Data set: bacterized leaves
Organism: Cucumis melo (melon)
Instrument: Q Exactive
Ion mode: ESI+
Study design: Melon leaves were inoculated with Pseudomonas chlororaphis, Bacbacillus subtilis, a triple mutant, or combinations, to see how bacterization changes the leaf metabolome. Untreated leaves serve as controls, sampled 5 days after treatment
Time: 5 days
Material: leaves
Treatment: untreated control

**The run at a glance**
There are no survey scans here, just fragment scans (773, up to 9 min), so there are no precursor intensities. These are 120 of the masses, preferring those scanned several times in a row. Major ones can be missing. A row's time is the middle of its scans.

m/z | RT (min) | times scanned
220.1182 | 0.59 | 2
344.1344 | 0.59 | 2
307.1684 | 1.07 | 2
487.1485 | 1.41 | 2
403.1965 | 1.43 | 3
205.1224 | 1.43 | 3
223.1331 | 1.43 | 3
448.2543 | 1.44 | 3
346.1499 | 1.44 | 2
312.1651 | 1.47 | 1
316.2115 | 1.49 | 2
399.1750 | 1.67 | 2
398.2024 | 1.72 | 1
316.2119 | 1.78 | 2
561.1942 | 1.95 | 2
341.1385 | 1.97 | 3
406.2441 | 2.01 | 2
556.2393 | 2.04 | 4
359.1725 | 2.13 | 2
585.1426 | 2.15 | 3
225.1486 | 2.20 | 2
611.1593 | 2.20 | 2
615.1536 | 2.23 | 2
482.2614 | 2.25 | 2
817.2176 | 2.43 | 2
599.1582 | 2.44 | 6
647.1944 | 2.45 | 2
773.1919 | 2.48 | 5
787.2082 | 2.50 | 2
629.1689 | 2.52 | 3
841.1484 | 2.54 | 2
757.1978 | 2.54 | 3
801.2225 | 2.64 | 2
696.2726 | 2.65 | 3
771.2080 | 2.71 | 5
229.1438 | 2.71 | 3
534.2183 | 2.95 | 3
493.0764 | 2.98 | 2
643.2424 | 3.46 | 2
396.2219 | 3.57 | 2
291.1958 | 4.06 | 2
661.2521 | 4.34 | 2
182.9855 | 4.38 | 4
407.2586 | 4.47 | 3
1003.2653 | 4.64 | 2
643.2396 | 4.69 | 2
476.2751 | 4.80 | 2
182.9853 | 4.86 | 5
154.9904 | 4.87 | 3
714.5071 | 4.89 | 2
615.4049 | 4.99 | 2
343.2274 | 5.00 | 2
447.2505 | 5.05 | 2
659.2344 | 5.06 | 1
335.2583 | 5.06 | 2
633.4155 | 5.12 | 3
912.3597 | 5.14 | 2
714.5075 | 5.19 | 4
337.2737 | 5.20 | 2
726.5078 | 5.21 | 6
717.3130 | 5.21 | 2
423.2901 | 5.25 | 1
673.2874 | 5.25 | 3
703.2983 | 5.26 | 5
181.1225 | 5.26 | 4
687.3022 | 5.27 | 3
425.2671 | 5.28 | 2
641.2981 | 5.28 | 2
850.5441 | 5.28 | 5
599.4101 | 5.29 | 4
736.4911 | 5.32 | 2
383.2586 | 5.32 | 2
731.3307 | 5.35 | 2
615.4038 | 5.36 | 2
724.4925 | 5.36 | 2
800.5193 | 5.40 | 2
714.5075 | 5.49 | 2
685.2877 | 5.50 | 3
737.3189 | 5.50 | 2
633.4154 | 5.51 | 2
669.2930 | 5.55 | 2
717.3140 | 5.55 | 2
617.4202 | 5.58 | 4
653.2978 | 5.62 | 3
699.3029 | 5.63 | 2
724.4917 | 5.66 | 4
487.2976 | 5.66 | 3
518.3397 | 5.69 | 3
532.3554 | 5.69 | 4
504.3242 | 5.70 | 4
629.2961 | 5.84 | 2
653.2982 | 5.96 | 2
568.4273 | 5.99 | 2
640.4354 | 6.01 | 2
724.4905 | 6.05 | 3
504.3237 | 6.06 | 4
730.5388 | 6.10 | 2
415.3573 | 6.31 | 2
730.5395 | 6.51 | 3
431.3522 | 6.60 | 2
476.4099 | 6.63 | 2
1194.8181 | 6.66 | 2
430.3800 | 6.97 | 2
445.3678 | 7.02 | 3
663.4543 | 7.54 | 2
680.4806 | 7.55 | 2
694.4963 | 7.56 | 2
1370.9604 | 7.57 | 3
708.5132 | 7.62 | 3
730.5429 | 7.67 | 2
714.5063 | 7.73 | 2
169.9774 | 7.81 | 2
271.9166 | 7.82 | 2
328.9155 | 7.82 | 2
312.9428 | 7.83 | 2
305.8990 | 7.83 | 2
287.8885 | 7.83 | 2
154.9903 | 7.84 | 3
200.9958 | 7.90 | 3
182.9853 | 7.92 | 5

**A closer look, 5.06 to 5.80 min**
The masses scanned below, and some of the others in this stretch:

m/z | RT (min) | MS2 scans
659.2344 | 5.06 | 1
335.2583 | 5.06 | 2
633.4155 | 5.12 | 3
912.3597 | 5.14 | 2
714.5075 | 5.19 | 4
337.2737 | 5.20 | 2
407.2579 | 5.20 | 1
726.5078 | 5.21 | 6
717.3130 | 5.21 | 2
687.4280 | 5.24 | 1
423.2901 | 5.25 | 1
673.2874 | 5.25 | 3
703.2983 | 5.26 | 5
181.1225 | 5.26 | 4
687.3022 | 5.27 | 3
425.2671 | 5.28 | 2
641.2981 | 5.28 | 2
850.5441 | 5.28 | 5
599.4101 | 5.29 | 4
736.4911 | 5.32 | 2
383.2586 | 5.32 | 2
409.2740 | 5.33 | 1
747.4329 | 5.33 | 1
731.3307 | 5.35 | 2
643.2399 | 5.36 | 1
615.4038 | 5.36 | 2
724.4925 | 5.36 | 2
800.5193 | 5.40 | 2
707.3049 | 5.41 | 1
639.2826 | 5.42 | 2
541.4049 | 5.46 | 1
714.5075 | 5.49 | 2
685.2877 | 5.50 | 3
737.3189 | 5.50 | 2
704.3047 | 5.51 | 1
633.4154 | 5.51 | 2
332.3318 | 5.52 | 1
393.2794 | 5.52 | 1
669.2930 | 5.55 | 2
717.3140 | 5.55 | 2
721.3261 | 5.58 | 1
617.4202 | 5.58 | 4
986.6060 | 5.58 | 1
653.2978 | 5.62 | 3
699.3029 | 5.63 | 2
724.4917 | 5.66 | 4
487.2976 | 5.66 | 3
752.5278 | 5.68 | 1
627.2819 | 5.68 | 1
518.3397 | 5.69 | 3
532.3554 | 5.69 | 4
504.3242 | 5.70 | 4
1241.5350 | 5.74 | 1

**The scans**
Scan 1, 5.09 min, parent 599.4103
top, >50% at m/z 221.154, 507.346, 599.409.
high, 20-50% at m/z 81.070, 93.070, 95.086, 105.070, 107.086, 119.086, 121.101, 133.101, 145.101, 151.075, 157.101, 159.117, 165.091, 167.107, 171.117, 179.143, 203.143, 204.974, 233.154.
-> Ion formula C40H55O4+; adduct and structure open. (p = 0.99).
Peak formulas, by exact mass: 599.409 precursor; 507.346 C33H47O4+ (loss of C7H8); 233.154 C15H21O2+; 221.154 C14H21O2+; 203.143 C14H19O+; 179.143 C12H19O+; 171.117 C13H15+; 167.107 C10H15O2+; 165.091 C10H13O2+; 159.117 C12H15+; 157.101 C12H13+; 151.075 C9H11O2+; 145.101 C11H13+; 133.101 C10H13+; 121.101 C9H13+; 119.086 C9H11+; 107.086 C8H11+; 105.070 C8H9+; 95.086 C7H11+; 93.070 C7H9+; 81.070 C6H9+

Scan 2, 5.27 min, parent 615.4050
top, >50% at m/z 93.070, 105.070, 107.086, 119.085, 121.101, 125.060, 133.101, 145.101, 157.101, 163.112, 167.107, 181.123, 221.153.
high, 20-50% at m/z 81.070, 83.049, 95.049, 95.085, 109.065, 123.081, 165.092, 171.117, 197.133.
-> Best ion formula, uncertain: C40H55O5+. (p = 0.68).
Peak formulas, by exact mass: 221.153 C14H21O2+; 197.133 C15H17+; 181.123 C11H17O2+; 171.117 C13H15+; 167.107 C10H15O2+; 165.092 C10H13O2+; 163.112 C11H15O+; 157.101 C12H13+; 145.101 C11H13+; 133.101 C10H13+; 125.060 C7H9O2+; 123.081 C8H11O+; 121.101 C9H13+; 119.085 C9H11+; 109.065 C7H9O+; 107.086 C8H11+; 105.070 C8H9+; 95.085 C7H11+; 95.049 C6H7O+; 93.070 C7H9+; 83.049 C5H7O+; 81.070 C6H9+

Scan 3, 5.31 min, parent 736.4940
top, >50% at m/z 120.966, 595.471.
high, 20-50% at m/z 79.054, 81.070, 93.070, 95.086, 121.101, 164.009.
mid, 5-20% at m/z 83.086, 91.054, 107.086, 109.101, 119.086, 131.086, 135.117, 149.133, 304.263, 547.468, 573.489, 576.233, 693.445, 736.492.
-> C39H72NNaO8P+; most likely C39H72NO8P as [M+Na]+. No structure assigned. (p = 0.90).
Peak formulas, by exact mass: 736.492 precursor; 693.445 C37H67NaO8P+ (loss of C2H5N); 573.489 C37H65O4+ (loss of C2H7NNaO4P); 547.468 C33H64NaO4+ (loss of C6H8NO4P); 304.263 C20H34NO+; 164.009 C2H8NNaO4P+; 149.133 C11H17+; 135.117 C10H15+; 131.086 C10H11+; 121.101 C9H13+; 119.086 C9H11+; 109.101 C8H13+; 107.086 C8H11+; 95.086 C7H11+; 93.070 C7H9+; 91.054 C7H7+; 83.086 C6H11+; 81.070 C6H9+; 79.054 C6H7+

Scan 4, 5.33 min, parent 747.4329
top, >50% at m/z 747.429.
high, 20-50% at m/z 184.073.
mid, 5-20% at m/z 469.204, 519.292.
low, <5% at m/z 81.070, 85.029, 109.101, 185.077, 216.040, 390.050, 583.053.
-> Fragments with one fitting formula: 109.101 C8H13+, 85.029 C4H5O2+, 81.070 C6H9+.

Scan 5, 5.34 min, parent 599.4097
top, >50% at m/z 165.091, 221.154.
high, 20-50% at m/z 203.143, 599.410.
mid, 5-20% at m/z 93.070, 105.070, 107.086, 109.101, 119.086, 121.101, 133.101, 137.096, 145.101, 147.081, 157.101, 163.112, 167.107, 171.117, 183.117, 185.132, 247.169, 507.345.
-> Best ion formula, uncertain: C40H55O4+. (p = 0.81).
Peak formulas, by exact mass: 599.410 precursor; 247.169 C16H23O2+; 221.154 C14H21O2+; 203.143 C14H19O+; 185.132 C14H17+; 183.117 C14H15+; 171.117 C13H15+; 167.107 C10H15O2+; 165.091 C10H13O2+; 163.112 C11H15O+; 157.101 C12H13+; 147.081 C10H11O+; 145.101 C11H13+; 137.096 C9H13O+; 133.101 C10H13+; 121.101 C9H13+; 119.086 C9H11+; 109.101 C8H13+; 107.086 C8H11+; 105.070 C8H9+; 93.070 C7H9+

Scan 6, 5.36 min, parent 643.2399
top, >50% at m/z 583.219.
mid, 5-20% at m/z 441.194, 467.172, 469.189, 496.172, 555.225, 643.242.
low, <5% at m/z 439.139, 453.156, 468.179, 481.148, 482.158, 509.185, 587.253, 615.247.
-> C34H35N4O9+; most likely C34H34N4O9 as [M+H]+. No structure assigned. (p = 0.84).
Peak formulas, by exact mass: 643.242 precursor; 615.247 C33H35N4O8+ (loss of CO); 583.219 C32H31N4O7+ (loss of C2H4O2); 555.225 C31H31N4O6+ (loss of C3H4O3); 496.172 C25H26N3O8+ (loss of C9H9NO)

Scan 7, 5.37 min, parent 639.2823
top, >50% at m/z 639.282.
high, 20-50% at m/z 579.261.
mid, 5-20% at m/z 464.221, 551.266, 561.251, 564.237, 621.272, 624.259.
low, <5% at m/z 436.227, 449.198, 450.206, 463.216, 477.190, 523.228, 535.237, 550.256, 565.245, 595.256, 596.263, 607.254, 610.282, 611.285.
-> C36H39N4O7+; most likely C36H38N4O7 as [M+H]+. No structure assigned. (p = 0.91). Likely class: Tetrapyrroles and derivatives.
Peak formulas, by exact mass: 639.282 precursor; 624.259 C35H36N4O7+•; 621.272 C36H37N4O6+ (loss of H2O); 611.285 C35H39N4O6+ (loss of CO); 607.254 C35H35N4O6+ (loss of CH4O); 595.256 C34H35N4O6+ (loss of C2H4O); 579.261 C34H35N4O5+ (loss of C2H4O2); 565.245 C33H33N4O5+ (loss of C3H6O2); 564.237 C35H34NO6+ (loss of CH5N3O); 561.251 C34H33N4O4+ (loss of C2H6O3); 551.266 C33H35N4O4+ (loss of C3H4O3); 550.256 C30H36N3O7+ (loss of C6H3N); 464.221 C31H30NO3+ (loss of C5H9N3O4); 463.216 C34H27N2+; 450.206 C30H28NO3+ (loss of C6H11N3O4); 449.198 C28H25N4O2+ (loss of C8H14O5); 436.227 C30H30NO2+

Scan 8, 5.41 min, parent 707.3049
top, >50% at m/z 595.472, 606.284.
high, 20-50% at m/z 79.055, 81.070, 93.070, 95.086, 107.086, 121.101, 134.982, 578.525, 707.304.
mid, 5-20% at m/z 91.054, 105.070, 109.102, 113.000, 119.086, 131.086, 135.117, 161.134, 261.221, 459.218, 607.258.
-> Fragments with one fitting formula: 135.117 C10H15+, 131.086 C10H11+, 121.101 C9H13+, 119.086 C9H11+, 109.102 C8H13+, 107.086 C8H11+, 105.070 C8H9+, 95.086 C7H11+, 93.070 C7H9+, 91.054 C7H7+, 81.070 C6H9+, 79.055 C6H7+.

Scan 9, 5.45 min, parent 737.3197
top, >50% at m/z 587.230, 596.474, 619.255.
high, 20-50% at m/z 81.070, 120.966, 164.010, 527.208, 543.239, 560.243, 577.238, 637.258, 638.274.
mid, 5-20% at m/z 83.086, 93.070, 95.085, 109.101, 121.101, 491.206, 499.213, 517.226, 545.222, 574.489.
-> Best ion formula, uncertain: C41H45N4O9+. (p = 0.51).
Peak formulas, by exact mass: 638.274 C38H40NO8+ (loss of C3H5N3O); 637.258 C40H35N3O5+•; 619.255 C36H35N4O6+ (loss of C5H10O3); 560.243 C36H34NO5+ (loss of C5H11N3O4); 121.101 C9H13+; 109.101 C8H13+; 95.085 C7H11+; 93.070 C7H9+; 83.086 C6H11+; 81.070 C6H9+

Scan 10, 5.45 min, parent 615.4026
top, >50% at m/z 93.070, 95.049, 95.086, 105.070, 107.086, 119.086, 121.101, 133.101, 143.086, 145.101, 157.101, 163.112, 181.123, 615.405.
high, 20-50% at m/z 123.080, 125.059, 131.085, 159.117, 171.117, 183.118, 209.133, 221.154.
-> Best ion formula, uncertain: C40H55O5+. (p = 0.68).
Peak formulas, by exact mass: 615.405 precursor; 221.154 C14H21O2+; 209.133 C16H17+; 183.118 C14H15+; 181.123 C11H17O2+; 171.117 C13H15+; 163.112 C11H15O+; 159.117 C12H15+; 157.101 C12H13+; 145.101 C11H13+; 143.086 C11H11+; 133.101 C10H13+; 131.085 C10H11+; 125.059 C7H9O2+; 123.080 C8H11O+; 121.101 C9H13+; 119.086 C9H11+; 107.086 C8H11+; 105.070 C8H9+; 95.086 C7H11+; 95.049 C6H7O+; 93.070 C7H9+

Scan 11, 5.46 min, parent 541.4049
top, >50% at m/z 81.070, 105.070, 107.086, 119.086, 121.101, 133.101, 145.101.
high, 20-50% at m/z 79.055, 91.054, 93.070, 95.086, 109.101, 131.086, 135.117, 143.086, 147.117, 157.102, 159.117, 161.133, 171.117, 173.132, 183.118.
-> Best ion formula, uncertain: C38H53O2+. (p = 0.59).
Peak formulas, by exact mass: 183.118 C14H15+; 173.132 C13H17+; 171.117 C13H15+; 161.133 C12H17+; 159.117 C12H15+; 157.102 C12H13+; 147.117 C11H15+; 145.101 C11H13+; 143.086 C11H11+; 135.117 C10H15+; 133.101 C10H13+; 131.086 C10H11+; 121.101 C9H13+; 119.086 C9H11+; 109.101 C8H13+; 107.086 C8H11+; 105.070 C8H9+; 95.086 C7H11+; 93.070 C7H9+; 91.054 C7H7+; 81.070 C6H9+; 79.055 C6H7+
Candidates for C38H52O2 [M+H]+, with the chance of each: CC(C=CC=C(C)C=CC1=C(C)CC(O)CC1(C)C)=CC=CC=C(C)C=CC=C(C)C=CC1CCC(O)C=C1C: 0.24; CC(C=CC=C(C)C=CC1=C(C)CC(O)CC1C)=CC=CC=C(C)C=CC=C(C)C=CC1=C(C)CC(O)CC1C: 0.11; CC(C=CC=C(C)C=CC1=CCC(O)CC1(C)C)=CC=CC=C(C)C=CC=C(C)C=CC1C=CC(O)CC1(C)C: 0.05; CC(C=CC=C(C)C=CC1=C(C)CC(O)C1(C)C)=CC=CC=C(C)C=CC=C(C)C=CC1=C(C)CC(O)C1(C)C: 0.03; none of these: 0.57

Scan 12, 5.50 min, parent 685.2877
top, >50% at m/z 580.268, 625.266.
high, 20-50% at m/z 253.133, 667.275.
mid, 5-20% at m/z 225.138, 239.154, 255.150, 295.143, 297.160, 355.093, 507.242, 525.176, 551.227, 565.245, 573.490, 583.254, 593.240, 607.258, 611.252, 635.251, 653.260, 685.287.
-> C37H41N4O9+; most likely C37H40N4O9 as [M+H]+. No structure assigned. (p = 0.92). Likely class: Tetrapyrroles and derivatives.
Peak formulas, by exact mass: 685.287 precursor; 667.275 C37H39N4O8+ (loss of H2O); 653.260 C36H37N4O8+ (loss of CH4O); 635.251 C36H35N4O7+; 625.266 C35H37N4O7+ (loss of C2H4O2); 611.252 C34H35N4O7+ (loss of C3H6O2); 607.258 C35H35N4O6+ (loss of C2H6O3); 593.240 C34H33N4O6+ (loss of C3H8O3); 583.254 C33H35N4O6+ (loss of C4H6O3); 580.268 C36H38NO6+ (loss of CH3N3O3); 525.176 C29H25N4O6+ (loss of C8H16O3); 355.093 C18H15N2O6+; 297.160 C18H21N2O2+; 295.143 C18H19N2O2+; 255.150 C16H19N2O+; 253.133 C16H17N2O+; 239.154 C16H19N2+; 225.138 C15H17N2+

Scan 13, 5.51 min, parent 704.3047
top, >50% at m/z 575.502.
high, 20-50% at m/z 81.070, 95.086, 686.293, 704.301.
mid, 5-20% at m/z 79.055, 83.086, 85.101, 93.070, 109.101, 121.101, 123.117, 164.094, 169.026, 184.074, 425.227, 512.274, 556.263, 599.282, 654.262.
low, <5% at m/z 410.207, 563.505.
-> Losses from the precursor: H2O to 686.293. Fragments with one fitting formula: 123.117 C9H15+, 121.101 C9H13+, 109.101 C8H13+, 95.086 C7H11+, 93.070 C7H9+, 85.101 C6H13+, 83.086 C6H11+, 81.070 C6H9+, 79.055 C6H7+.

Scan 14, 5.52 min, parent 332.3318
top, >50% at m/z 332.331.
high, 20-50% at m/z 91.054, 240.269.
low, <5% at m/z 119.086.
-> Benzyl-dimethyl-tetradecylammonium, CCCCCCCCCCCCCC[N+](C)(C)Cc1ccccc1 or a close isomer (C23H42N, [M]+). (p = 0.99). Likely class: Benzene and substituted derivatives.
Peak formulas, by exact mass: 332.331 precursor; 240.269 C16H34N+ (loss of C7H8); 119.086 C9H11+; 91.054 C7H7+

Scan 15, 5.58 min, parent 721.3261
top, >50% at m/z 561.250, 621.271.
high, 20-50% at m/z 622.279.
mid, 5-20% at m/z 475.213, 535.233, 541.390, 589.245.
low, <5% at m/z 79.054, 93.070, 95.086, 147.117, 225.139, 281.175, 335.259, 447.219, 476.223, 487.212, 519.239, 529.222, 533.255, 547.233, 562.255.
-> C41H45N4O8+; most likely C41H44N4O8 as [M+H]+. No structure assigned. (p = 0.91). Likely class: Tetrapyrroles and derivatives.
Peak formulas, by exact mass: 622.279 C38H40NO7+ (loss of C3H5N3O); 621.271 C36H37N4O6+ (loss of C5H8O2); 589.245 C35H33N4O5+ (loss of C6H12O3)

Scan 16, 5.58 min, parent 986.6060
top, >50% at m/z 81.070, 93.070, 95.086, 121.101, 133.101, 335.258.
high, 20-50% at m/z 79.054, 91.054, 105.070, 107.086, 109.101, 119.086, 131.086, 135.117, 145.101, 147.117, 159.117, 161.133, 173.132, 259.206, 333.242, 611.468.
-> Fragments with one fitting formula: 173.132 C13H17+, 161.133 C12H17+, 159.117 C12H15+, 147.117 C11H15+, 145.101 C11H13+, 135.117 C10H15+, 133.101 C10H13+, 131.086 C10H11+, 121.101 C9H13+, 119.086 C9H11+, 109.101 C8H13+, 107.086 C8H11+, 105.070 C8H9+, 95.086 C7H11+, 93.070 C7H9+, 91.054 C7H7+, 81.070 C6H9+, 79.054 C6H7+.

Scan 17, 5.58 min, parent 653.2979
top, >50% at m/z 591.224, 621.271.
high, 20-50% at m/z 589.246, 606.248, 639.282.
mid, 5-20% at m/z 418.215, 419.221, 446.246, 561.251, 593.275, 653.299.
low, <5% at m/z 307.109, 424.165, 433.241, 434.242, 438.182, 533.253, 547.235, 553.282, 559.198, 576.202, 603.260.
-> C37H41N4O7+; most likely C37H40N4O7 as [M+H]+. No structure assigned. (p = 0.99). Likely class: Tetrapyrroles and derivatives.
Peak formulas, by exact mass: 653.299 precursor; 639.282 C36H39N4O7+ (loss of CH2); 621.271 C36H37N4O6+ (loss of CH4O); 593.275 C35H37N4O5+ (loss of C2H4O2); 591.224 C34H31N4O6+; 589.246 C35H33N4O5+; 561.251 C34H33N4O4+ (loss of C3H8O3); 553.282 C33H37N4O4+ (loss of C4H4O3); 424.165 C26H22N3O3+; 419.221 C27H31O4+
Candidates for C37H40N4O7 [M+H]+, with the chance of each: C=Cc1c2[nH]c(c1C)C=C1N=C(C(=C(O)C(=O)OC)C3=NC(=CC4=NC(=C2)C(C)=C4CC)C(C)=C3C(=O)OC)C(CCC(=O)OC)C1C: 0.11; C=CC1=C(C)C2=NC1=Cc1[nH]c(c(CC)c1C)C=C1N=C(C(C(=O)OC)=C1C)C(C(=O)OC)=C1N=C(C2=CO)C(C)C1CCC(=O)OC: 0.06; C=CC1=C(C)C2=NC1=CC1=NC(=C(CC)C1=CO)C=C1N=C(C(CC(=O)OC)=C3NC(=C2)C(C)C3CCC(=O)OC)C(C(=O)OC)=C1C: 0.04; none of these: 0.79

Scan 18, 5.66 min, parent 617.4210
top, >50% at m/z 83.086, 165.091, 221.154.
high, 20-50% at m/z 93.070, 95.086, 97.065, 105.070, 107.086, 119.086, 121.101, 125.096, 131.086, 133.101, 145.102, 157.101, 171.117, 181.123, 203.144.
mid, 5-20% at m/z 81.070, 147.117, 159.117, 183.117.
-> Best ion formula, uncertain: C40H57O5+. (p = 0.88). Likely class: Prenol lipids.
Peak formulas, by exact mass: 221.154 C14H21O2+; 203.144 C14H19O+; 183.117 C14H15+; 181.123 C11H17O2+; 171.117 C13H15+; 165.091 C10H13O2+; 159.117 C12H15+; 157.101 C12H13+; 147.117 C11H15+; 145.102 C11H13+; 133.101 C10H13+; 131.086 C10H11+; 125.096 C8H13O+; 121.101 C9H13+; 119.086 C9H11+; 107.086 C8H11+; 105.070 C8H9+; 97.065 C6H9O+; 95.086 C7H11+; 93.070 C7H9+; 83.086 C6H11+; 81.070 C6H9+

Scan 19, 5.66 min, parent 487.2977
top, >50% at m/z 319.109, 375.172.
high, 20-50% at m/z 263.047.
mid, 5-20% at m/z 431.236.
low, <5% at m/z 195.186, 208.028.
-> Tentatively CC(C)(C)c1cc2c(c(C(C)(C)C)c1)OP(=O)(O)Oc1c(cc(C(C)(C)C)cc1C(C)(C)C)C2 (C29H43O4P, [M+H]+). (p = 0.54).
Peak formulas, by exact mass: 431.236 C25H36O4P+ (loss of C4H8); 375.172 C21H28O4P+ (loss of C8H16); 319.109 C17H20O4P+ (loss of C12H24); 263.047 C13H12O4P+
Candidates for C29H43O4P [M+H]+, with the chance of each: CC(C)(C)c1cc2c(c(C(C)(C)C)c1)OP(=O)(O)Oc1c(cc(C(C)(C)C)cc1C(C)(C)C)C2: 0.54; CC(C)(C)c1ccc2c(C(C)(C)C)c1Cc1c(C(C)(C)C)ccc(c1C(C)(C)C)OP(=O)(O)O2: 0.04; COP1(=O)Oc2c(cc(C(C)(C)C)cc2C(C)(C)C)-c2cc(C(C)(C)C)cc(C(C)(C)C)c2O1: 0.04; CC(C)(C)c1cc2c(c(C(C)(C)C)c1)Cc1c(cc(C(C)(C)C)cc1C(C)(C)C)OP(=O)(O)O2: 0.04; none of these: 0.34

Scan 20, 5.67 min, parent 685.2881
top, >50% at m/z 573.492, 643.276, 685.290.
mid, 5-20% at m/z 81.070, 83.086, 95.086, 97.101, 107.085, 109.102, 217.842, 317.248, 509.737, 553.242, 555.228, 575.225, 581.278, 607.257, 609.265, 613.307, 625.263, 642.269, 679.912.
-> C37H41N4O9+; most likely C37H40N4O9 as [M+H]+. No structure assigned. (p = 0.86). Likely class: Tetrapyrroles and derivatives. A better scan would help confirm this.
Peak formulas, by exact mass: 685.290 precursor; 643.276 C35H39N4O8+ (loss of C2H2O); 607.257 C35H35N4O6+ (loss of C2H6O3); 575.225 C31H33N3O8+•; 555.228 C36H31N2O4+; 317.248 C21H33O2+; 109.102 C8H13+; 107.085 C8H11+; 97.101 C7H13+; 95.086 C7H11+; 83.086 C6H11+; 81.070 C6H9+

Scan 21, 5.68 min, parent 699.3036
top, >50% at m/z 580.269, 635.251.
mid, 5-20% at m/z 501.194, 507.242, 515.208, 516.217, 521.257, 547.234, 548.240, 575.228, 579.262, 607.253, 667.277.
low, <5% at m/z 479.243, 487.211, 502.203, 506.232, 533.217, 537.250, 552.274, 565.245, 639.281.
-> C38H43N4O9+; most likely C38H42N4O9 as [M+H]+. No structure assigned. (p = 0.95). Likely class: Tetrapyrroles and derivatives.
Peak formulas, by exact mass: 667.277 C37H39N4O8+ (loss of CH4O); 635.251 C36H35N4O7+; 580.269 C36H38NO6+ (loss of C2H5N3O3); 575.228 C33H35O9+ (loss of C5H8N4); 548.240 C30H34N3O7+ (loss of C8H9NO2); 516.217 C34H30NO4+ (loss of C4H13N3O5); 515.208 C31H31O7+ (loss of C7H12N4O2)
Candidates for C38H42N4O9 [M+H]+, with the chance of each: COC(=O)CCC1=C(CC(=O)OC)c2cc3[nH]c(cc4nc(cc5[nH]c(cc1n2)c(CCC(=O)OC)c5CC(=O)OC)C(C)(C)C4=O)c(C)c3C: 0.10; COC(=O)CCC1=C(CC(=O)OC)c2cc3[nH]c(cc4nc(cc5[nH]c(cc1n2)c(CCC(=O)OC)c5CC(=O)OC)C(=O)C4(C)C)c(C)c3C: 0.07; none of these: 0.83

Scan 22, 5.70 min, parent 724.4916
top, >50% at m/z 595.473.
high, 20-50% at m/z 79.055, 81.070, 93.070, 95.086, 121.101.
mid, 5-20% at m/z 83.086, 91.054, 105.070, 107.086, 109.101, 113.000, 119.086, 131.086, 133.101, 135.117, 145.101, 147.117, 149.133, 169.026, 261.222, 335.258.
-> Best ion formula, uncertain: C38H72NNaO8P+. Another ion of the same compound would help confirm this. (p = 0.89).
Peak formulas, by exact mass: 335.258 C21H35O3+; 261.222 C18H29O+; 149.133 C11H17+; 147.117 C11H15+; 145.101 C11H13+; 135.117 C10H15+; 133.101 C10H13+; 131.086 C10H11+; 121.101 C9H13+; 119.086 C9H11+; 109.101 C8H13+; 107.086 C8H11+; 105.070 C8H9+; 95.086 C7H11+; 93.070 C7H9+; 91.054 C7H7+; 83.086 C6H11+; 81.070 C6H9+; 79.055 C6H7+

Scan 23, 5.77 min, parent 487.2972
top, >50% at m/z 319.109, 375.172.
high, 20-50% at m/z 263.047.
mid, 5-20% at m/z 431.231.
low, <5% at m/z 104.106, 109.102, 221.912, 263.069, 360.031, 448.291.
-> Tentatively CC(C)(C)c1cc2c(c(C(C)(C)C)c1)OP(=O)(O)Oc1c(cc(C(C)(C)C)cc1C(C)(C)C)C2 (C29H43O4P, [M+H]+). (p = 0.54).
Peak formulas, by exact mass: 375.172 C21H28O4P+ (loss of C8H16); 319.109 C17H20O4P+ (loss of C12H24); 263.047 C13H12O4P+
Candidates for C29H43O4P [M+H]+, with the chance of each: CC(C)(C)c1cc2c(c(C(C)(C)C)c1)OP(=O)(O)Oc1c(cc(C(C)(C)C)cc1C(C)(C)C)C2: 0.54; CC(C)(C)c1ccc2c(C(C)(C)C)c1Cc1c(C(C)(C)C)ccc(c1C(C)(C)C)OP(=O)(O)O2: 0.04; COP1(=O)Oc2c(cc(C(C)(C)C)cc2C(C)(C)C)-c2cc(C(C)(C)C)cc(C(C)(C)C)c2O1: 0.04; CC(C)(C)c1cc2c(c(C(C)(C)C)c1)Cc1c(cc(C(C)(C)C)cc1C(C)(C)C)OP(=O)(O)O2: 0.04; none of these: 0.34

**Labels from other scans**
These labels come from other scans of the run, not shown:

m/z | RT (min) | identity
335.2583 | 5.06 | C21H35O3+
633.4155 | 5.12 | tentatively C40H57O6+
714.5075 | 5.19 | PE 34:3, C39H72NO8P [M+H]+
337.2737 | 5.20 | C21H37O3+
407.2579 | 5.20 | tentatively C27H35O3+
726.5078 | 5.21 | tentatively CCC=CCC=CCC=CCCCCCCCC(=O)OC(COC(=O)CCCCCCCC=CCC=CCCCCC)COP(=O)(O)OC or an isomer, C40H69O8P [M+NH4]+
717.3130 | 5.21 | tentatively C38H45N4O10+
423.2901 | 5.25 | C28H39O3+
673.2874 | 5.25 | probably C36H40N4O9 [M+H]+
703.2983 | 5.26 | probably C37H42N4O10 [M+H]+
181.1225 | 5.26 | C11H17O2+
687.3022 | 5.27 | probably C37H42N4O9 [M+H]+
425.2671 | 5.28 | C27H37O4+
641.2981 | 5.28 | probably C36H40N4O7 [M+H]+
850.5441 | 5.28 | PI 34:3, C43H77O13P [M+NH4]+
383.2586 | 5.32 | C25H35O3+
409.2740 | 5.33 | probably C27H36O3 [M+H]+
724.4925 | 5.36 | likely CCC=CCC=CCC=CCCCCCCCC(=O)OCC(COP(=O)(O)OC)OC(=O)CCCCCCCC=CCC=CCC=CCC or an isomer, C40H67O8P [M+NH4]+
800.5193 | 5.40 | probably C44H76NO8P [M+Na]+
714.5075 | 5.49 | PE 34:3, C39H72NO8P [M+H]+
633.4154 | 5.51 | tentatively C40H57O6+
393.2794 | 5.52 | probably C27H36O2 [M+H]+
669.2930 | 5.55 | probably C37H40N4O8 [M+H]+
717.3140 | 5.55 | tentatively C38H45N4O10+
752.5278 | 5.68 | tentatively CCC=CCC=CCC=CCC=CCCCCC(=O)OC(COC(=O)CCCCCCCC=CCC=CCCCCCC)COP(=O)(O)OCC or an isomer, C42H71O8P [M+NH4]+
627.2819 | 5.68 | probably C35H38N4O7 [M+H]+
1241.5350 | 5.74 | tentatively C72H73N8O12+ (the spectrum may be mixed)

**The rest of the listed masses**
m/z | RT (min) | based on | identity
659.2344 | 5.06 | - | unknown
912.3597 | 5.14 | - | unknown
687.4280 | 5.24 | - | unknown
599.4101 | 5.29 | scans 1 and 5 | C40H55O4+
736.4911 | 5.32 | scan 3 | probably C39H72NO8P [M+Na]+
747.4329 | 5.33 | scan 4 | unknown
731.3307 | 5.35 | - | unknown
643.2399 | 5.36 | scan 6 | probably C34H34N4O9 [M+H]+
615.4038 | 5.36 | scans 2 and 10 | tentatively C40H55O5+
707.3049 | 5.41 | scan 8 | unknown
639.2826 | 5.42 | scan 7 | probably C36H38N4O7 [M+H]+
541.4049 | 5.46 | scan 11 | tentatively C38H53O2+
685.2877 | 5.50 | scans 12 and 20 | probably C37H40N4O9 [M+H]+
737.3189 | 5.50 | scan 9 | tentatively C41H45N4O9+
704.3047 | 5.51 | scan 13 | unknown
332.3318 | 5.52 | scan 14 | Benzyl-dimethyl-tetradecylammonium or an isomer, C23H42N [M]+, usually a lab contaminant
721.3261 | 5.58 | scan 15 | probably C41H44N4O8 [M+H]+
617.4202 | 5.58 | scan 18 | tentatively C40H57O5+
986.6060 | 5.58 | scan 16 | unknown
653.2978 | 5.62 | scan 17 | probably C37H40N4O7 [M+H]+
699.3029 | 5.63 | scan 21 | probably C38H42N4O9 [M+H]+
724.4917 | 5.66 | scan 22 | tentatively C38H72NNaO8P+
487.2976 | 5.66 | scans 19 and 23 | tentatively CC(C)(C)c1cc2c(c(C(C)(C)C)c1)OP(=O)(O)Oc1c(cc(C(C)(C)C)cc1C(C)(C)C)C2, C29H43O4P [M+H]+, usually a lab contaminant
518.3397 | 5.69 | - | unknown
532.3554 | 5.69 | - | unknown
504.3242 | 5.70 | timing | probably [M+NH4]+ of the molecule that gives 487.2976 (C29H43O4P), usually a lab contaminant

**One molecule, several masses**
- At 5.66 min, 2 masses probably come from one molecule, tentatively CC(C)(C)c1cc2c(c(C(C)(C)C)c1)OP(=O)(O)Oc1c(cc(C(C)(C)C)cc1C(C)(C)C)C2 (C29H43O4P), usually a lab contaminant: 487.2976 [M+H]+ and 504.3242 [M+NH4]+.